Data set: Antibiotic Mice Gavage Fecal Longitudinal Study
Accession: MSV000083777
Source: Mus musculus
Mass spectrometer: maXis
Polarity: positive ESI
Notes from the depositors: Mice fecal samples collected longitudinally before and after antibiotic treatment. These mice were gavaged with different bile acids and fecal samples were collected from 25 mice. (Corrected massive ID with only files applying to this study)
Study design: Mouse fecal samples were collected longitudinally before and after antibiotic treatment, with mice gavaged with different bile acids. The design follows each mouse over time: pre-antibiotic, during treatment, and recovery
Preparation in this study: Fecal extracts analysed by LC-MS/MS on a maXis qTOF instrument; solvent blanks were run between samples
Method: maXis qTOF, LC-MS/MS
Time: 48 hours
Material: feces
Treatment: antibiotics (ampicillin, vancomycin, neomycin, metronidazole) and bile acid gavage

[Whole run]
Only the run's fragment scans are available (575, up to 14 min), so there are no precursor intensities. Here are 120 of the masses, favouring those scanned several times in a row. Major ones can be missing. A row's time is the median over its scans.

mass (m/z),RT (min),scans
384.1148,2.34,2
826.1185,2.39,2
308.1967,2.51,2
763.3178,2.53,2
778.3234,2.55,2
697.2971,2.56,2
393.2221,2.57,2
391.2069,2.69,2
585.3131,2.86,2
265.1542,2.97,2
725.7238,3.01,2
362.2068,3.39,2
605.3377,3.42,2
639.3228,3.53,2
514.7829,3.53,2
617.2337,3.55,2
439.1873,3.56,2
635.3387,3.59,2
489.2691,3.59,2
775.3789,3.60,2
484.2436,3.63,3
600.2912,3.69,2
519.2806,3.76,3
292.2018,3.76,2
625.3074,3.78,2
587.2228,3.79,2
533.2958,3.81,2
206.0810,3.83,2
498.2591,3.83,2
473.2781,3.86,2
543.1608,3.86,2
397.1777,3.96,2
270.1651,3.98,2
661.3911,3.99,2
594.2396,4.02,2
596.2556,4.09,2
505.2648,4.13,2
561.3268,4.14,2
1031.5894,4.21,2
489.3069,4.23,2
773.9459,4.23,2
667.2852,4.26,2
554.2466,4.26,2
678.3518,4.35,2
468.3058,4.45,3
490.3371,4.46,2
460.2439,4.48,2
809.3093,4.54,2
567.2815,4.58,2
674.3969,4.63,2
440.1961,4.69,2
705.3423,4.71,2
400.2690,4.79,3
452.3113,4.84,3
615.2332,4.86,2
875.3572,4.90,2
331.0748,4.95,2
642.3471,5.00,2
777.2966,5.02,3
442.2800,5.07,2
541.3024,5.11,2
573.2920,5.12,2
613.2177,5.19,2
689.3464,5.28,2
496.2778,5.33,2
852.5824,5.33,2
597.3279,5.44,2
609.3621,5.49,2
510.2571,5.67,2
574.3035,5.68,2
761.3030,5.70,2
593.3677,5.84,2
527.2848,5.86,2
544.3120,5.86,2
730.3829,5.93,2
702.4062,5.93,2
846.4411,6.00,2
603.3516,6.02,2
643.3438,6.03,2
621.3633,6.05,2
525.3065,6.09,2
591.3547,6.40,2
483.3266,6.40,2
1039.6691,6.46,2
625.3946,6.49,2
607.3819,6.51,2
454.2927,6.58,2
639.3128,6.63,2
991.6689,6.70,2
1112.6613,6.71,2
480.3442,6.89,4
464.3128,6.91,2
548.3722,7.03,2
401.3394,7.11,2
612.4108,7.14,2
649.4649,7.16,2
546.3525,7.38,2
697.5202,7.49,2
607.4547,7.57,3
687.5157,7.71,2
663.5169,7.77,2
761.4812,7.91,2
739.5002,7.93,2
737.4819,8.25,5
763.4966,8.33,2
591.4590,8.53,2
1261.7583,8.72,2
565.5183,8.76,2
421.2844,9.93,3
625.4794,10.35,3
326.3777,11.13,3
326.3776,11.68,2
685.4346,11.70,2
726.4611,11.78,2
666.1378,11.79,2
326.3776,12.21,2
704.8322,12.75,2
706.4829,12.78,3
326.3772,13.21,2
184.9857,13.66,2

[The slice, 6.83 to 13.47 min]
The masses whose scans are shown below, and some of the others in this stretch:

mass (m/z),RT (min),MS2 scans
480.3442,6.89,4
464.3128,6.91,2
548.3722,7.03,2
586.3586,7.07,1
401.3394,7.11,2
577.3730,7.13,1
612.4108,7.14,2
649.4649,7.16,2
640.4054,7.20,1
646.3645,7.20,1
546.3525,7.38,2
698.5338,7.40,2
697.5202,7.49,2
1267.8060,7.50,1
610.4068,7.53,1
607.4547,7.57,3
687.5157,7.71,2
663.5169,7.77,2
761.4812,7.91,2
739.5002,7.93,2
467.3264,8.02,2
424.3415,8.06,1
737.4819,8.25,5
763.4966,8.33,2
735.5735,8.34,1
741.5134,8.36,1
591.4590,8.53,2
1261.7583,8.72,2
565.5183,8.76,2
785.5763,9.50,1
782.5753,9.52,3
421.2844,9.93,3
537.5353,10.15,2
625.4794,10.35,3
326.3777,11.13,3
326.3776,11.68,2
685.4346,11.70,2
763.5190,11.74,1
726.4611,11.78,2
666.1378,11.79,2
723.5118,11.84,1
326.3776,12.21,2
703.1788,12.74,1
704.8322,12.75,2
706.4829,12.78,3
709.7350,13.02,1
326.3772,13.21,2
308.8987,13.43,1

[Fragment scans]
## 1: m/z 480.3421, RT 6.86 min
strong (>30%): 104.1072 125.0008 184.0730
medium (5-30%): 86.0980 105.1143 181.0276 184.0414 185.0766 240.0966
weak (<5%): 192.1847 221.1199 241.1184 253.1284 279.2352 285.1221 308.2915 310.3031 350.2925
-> Best ion formula, uncertain: C24H51NO6P+. This scan alone may not settle the call.
Peak assignments:
104.1072: C5H14NO+
184.0730: C5H15NO4P+
241.1184: C9H22O5P+

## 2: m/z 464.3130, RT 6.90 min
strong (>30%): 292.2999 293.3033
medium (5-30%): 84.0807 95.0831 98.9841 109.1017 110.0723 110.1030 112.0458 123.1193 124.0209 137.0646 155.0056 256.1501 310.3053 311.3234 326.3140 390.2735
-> A weak lead: LPE O-18:2, C23H46NO6P, [M+H]+. This scan alone may not settle the call.
Peak assignments:
84.0807: C5H10N+
98.9841: H4O4P+
109.1017: C8H13+
292.2999: C20H38N+

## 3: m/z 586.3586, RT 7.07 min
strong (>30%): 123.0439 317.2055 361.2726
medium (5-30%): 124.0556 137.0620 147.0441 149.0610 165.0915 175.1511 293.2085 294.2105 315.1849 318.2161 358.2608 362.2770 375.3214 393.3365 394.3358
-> Fragments with one fitting formula: 165.0915 C10H13O2+, 123.0439 C7H7O2+. No formula scored well. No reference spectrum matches.

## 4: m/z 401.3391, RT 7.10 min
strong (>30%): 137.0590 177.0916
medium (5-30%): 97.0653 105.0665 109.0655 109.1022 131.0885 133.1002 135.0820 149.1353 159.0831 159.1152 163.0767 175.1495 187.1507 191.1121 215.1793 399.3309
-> Best ion formula, uncertain: C27H45O2+. This scan alone may not settle the call.
Peak assignments:
97.0653: C6H9O+
109.0655: C7H9O+
133.1002: C10H13+
137.0590: C8H9O2+
177.0916: C11H13O2+
215.1793: C16H23+
Structure candidates for C27H44O2 [M+H]+, most likely first:
2,8-dimethyl-2-(4,8,12-trimethyltridecyl)chromen-6-ol, Cc1cc(O)cc2c1OC(C)(CCCC(C)CCCC(C)CCCC(C)C)C=C2 0.11
CC(=CCCC1(C)CCc2cc(O)cc(C)c2O1)CCCC(C)CCCC(C)C 0.04
CC(=CCCC(C)CCCC1(C)CCc2cc(O)cc(C)c2O1)CCCC(C)C 0.03
CC(C)=CCCC(C)CCCC(C)CCCC1(C)CCc2cc(O)cc(C)c2O1 0.03
other 0.79

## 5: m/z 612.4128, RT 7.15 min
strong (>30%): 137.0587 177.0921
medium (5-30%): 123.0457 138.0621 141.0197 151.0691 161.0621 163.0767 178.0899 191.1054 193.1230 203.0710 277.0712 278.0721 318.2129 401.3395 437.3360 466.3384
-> Best ion formula, uncertain: C33H58NO9+. This scan alone may not settle the call.

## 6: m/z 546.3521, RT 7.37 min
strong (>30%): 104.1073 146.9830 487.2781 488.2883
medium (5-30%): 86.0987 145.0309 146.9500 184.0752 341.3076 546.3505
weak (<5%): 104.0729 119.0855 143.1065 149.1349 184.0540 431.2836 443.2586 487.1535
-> A weak lead: LPC 18:0, C26H54NO7P, [M+Na]+.
Peak assignments:
104.1073: C5H14NO+
119.0855: C9H11+
143.1065: C8H15O2+
146.9830: C4H4O4P+
184.0752: C12H10NO+
341.3076: C24H39N+•
487.2781: C23H45NaO7P+ (loss of C3H9N)
546.3505: precursor

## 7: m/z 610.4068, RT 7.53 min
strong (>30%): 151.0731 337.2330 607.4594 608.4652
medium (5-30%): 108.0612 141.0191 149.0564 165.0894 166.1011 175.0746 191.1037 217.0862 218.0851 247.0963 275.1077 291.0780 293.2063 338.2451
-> Best ion formula, uncertain: C32H56N3O8+. This scan alone may not settle the call.
Peak assignments:
151.0731: C7H9N3O+•
165.0894: C8H11N3O+•
175.0746: C11H11O2+
217.0862: C13H13O3+
247.0963: C14H15O4+
293.2063: C13H29N2O5+
337.2330: C15H33N2O6+
338.2451: C20H34O4+•

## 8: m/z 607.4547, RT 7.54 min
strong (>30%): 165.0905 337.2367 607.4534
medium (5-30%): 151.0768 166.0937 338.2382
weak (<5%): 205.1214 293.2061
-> Best ion formula, uncertain: C34H64NaO7+.
Peak assignments:
165.0905: C10H13O2+
337.2367: C20H33O4+
607.4534: precursor

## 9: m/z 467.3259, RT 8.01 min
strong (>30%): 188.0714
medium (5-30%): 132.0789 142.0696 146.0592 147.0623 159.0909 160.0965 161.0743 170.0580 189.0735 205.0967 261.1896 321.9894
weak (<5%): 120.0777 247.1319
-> The ion is C29H43N2O3+. This scan alone may not settle the call.

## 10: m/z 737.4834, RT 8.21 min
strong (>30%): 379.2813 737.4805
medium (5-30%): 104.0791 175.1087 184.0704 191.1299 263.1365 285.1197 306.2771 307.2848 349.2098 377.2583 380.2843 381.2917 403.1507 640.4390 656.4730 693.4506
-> Ion C40H66N4NaO7+, likely [M+Na]+ of C40H66N4O7; structure open. Likely class: Polypeptides. This ion alone may not settle the call.
Peak assignments:
175.1087: C10H16NaO+
263.1365: C12H20N2NaO3+
307.2848: C18H35N4+
377.2583: C25H33N2O+
640.4390: C36H61N2NaO6+•
737.4805: precursor

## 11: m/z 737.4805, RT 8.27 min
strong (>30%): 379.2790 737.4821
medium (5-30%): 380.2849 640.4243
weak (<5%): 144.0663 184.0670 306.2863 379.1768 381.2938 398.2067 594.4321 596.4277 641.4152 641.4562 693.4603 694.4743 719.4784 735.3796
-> Ion C40H66N4NaO7+, likely [M+Na]+ of C40H66N4O7; structure open. Likely class: Polypeptides. This ion alone may not settle the call.
Peak assignments:
306.2863: C17H37N3Na+
379.2790: C18H39N2O6+
694.4743: C39H65N3NaO6+ (loss of HNCO)
737.4821: precursor

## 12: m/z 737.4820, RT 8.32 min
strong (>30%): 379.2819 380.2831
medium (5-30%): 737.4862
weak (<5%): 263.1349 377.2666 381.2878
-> Ion C40H66N4NaO7+, likely [M+Na]+ of C40H66N4O7; structure open. Likely class: Polypeptides. This ion alone may not settle the call.

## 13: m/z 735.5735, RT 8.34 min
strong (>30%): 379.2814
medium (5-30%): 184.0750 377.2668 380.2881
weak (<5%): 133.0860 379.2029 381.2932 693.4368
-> Best ion formula, uncertain: C42H80NaO8+.
Peak assignments:
379.2814: C21H40NaO4+

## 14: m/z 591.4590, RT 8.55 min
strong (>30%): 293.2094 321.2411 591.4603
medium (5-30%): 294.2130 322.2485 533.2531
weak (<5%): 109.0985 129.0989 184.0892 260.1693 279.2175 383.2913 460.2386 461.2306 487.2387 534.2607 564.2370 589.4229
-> Best ion formula, uncertain: C34H64NaO6+. This scan alone may not settle the call.
Peak assignments:
321.2411: C20H33O3+
591.4603: precursor

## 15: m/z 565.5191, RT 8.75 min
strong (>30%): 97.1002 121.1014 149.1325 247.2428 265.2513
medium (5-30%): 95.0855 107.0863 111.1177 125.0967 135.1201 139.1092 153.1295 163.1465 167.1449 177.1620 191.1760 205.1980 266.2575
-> Best ion formula, uncertain: C36H69O4+. This spectrum alone may not be enough to confirm it.
Peak assignments:
95.0855: C7H11+
97.1002: C7H13+
107.0863: C8H11+
121.1014: C9H13+
125.0967: C8H13O+
149.1325: C11H17+
247.2428: C18H31+
265.2513: C18H33O+

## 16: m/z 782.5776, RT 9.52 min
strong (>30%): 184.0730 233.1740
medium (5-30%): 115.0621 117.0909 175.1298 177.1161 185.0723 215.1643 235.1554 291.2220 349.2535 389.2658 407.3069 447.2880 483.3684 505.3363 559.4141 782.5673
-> Fragments with one fitting formula: 117.0909 C6H13O2+. No formula scored well. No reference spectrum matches.

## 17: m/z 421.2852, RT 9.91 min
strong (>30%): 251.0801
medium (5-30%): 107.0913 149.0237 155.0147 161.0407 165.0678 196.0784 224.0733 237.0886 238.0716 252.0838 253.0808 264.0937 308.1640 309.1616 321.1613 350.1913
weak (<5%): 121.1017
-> [M+H]+ of C27H36N2O2; a weak lead is 1-(2-ethylhexylamino)-4-(pentylamino)anthracene-9,10-dione, CCCCCNc1ccc(NCC(CC)CCCC)c2c1C(=O)c1ccccc1C2=O or something close to it. Likely class: Anthracenes. This scan alone may not settle the call.
Peak assignments:
121.1017: C9H13+
251.0801: C15H11N2O2+
308.1640: C20H22NO2+
Structure candidates for C27H36N2O2 [M+H]+, most likely first:
1-(2-ethylhexylamino)-4-(pentylamino)anthracene-9,10-dione, CCCCCNc1ccc(NCC(CC)CCCC)c2c1C(=O)c1ccccc1C2=O 0.08
CCCCC(CC)CNc1ccc(NCCC(C)C)c2c1C(=O)c1ccccc1C2=O 0.04
CCCCCCCCNc1ccc(NCCCCC)c2c1C(=O)c1ccccc1C2=O (in silico) 0.04
other 0.84

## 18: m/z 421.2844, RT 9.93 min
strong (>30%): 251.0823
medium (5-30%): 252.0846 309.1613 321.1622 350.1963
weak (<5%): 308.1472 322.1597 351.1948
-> Best ion formula, uncertain: C27H37N2O2+. This scan alone may not settle the call.

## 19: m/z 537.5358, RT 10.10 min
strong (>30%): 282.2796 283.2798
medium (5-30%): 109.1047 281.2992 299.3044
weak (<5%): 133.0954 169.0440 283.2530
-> Ion C34H69N2O2+, likely [M+H]+ of C34H68N2O2; structure open. This scan alone may not settle the call.
Peak assignments:
282.2796: C18H36NO+
299.3044: C18H39N2O+
Structure candidates for C34H68N2O2 [M+H]+, most likely first:
N-[2-(hexadecanoylamino)ethyl]hexadecanamide, CCCCCCCCCCCCCCCC(=O)NCCNC(=O)CCCCCCCCCCCCCCC 0.45
other 0.55

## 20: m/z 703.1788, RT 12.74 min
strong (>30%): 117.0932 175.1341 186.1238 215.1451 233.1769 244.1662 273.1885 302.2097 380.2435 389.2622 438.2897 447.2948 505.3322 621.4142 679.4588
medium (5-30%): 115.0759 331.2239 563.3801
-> Fragments with one fitting formula: 115.0759 C6H11O2+. No formula scored well. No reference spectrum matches.

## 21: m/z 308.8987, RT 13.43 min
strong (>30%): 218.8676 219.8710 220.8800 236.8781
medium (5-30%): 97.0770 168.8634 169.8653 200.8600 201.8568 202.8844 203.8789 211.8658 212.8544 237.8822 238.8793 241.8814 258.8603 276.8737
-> Likely inorganic or metal-containing ion.

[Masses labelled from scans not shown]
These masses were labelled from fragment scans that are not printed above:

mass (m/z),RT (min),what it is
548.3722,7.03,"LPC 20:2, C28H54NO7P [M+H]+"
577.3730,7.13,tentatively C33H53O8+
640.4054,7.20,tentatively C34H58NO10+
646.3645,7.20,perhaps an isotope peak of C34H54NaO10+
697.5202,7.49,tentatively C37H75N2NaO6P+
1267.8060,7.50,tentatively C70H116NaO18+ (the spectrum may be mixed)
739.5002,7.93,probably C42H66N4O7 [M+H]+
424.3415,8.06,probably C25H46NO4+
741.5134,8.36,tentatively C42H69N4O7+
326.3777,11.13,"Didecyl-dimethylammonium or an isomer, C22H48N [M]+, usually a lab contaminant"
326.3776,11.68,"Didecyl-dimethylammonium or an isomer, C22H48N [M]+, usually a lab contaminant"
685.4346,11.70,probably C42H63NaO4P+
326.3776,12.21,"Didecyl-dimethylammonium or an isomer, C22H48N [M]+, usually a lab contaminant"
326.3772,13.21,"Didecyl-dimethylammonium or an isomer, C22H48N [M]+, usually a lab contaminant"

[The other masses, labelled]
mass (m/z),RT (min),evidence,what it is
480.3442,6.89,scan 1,tentatively C24H51NO6P+
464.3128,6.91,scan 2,"tentatively LPE O-18:2, C23H46NO6P [M+H]+"
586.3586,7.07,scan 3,no label
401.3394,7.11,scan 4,tentatively C27H45O2+
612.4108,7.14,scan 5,tentatively C33H58NO9+
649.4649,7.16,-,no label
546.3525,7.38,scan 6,"tentatively LPC 18:0, C26H54NO7P [M+Na]+"
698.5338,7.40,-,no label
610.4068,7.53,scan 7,tentatively C32H56N3O8+
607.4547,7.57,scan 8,tentatively C34H64NaO7+
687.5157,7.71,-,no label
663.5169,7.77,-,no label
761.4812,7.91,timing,probably [M+Na]+ of the molecule that gives 739.5002 (C42H66N4O7)
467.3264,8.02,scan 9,probably C29H43N2O3+
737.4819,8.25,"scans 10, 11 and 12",probably C40H66N4O7 [M+Na]+
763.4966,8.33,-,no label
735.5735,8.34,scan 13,tentatively C42H80NaO8+
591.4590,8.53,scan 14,tentatively C34H64NaO6+
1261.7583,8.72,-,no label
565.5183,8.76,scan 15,tentatively C36H69O4+
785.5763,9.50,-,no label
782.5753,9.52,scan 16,no label
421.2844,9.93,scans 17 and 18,"tentatively 1-(2-ethylhexylamino)-4-(pentylamino)anthracene-9,10-dione or an isomer, C27H36N2O2 [M+H]+, usually a lab contaminant"
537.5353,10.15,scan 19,probably C34H68N2O2 [M+H]+
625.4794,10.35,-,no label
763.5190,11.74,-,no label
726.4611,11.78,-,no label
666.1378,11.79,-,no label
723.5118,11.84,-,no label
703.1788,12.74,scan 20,no label
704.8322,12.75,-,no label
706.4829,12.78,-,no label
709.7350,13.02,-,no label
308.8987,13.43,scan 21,probably an inorganic or metal-containing ion

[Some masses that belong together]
- At 7.93 min, 2 masses probably come from one molecule, C42H66N4O7: 739.5002 [M+H]+ and 761.4812 [M+Na]+.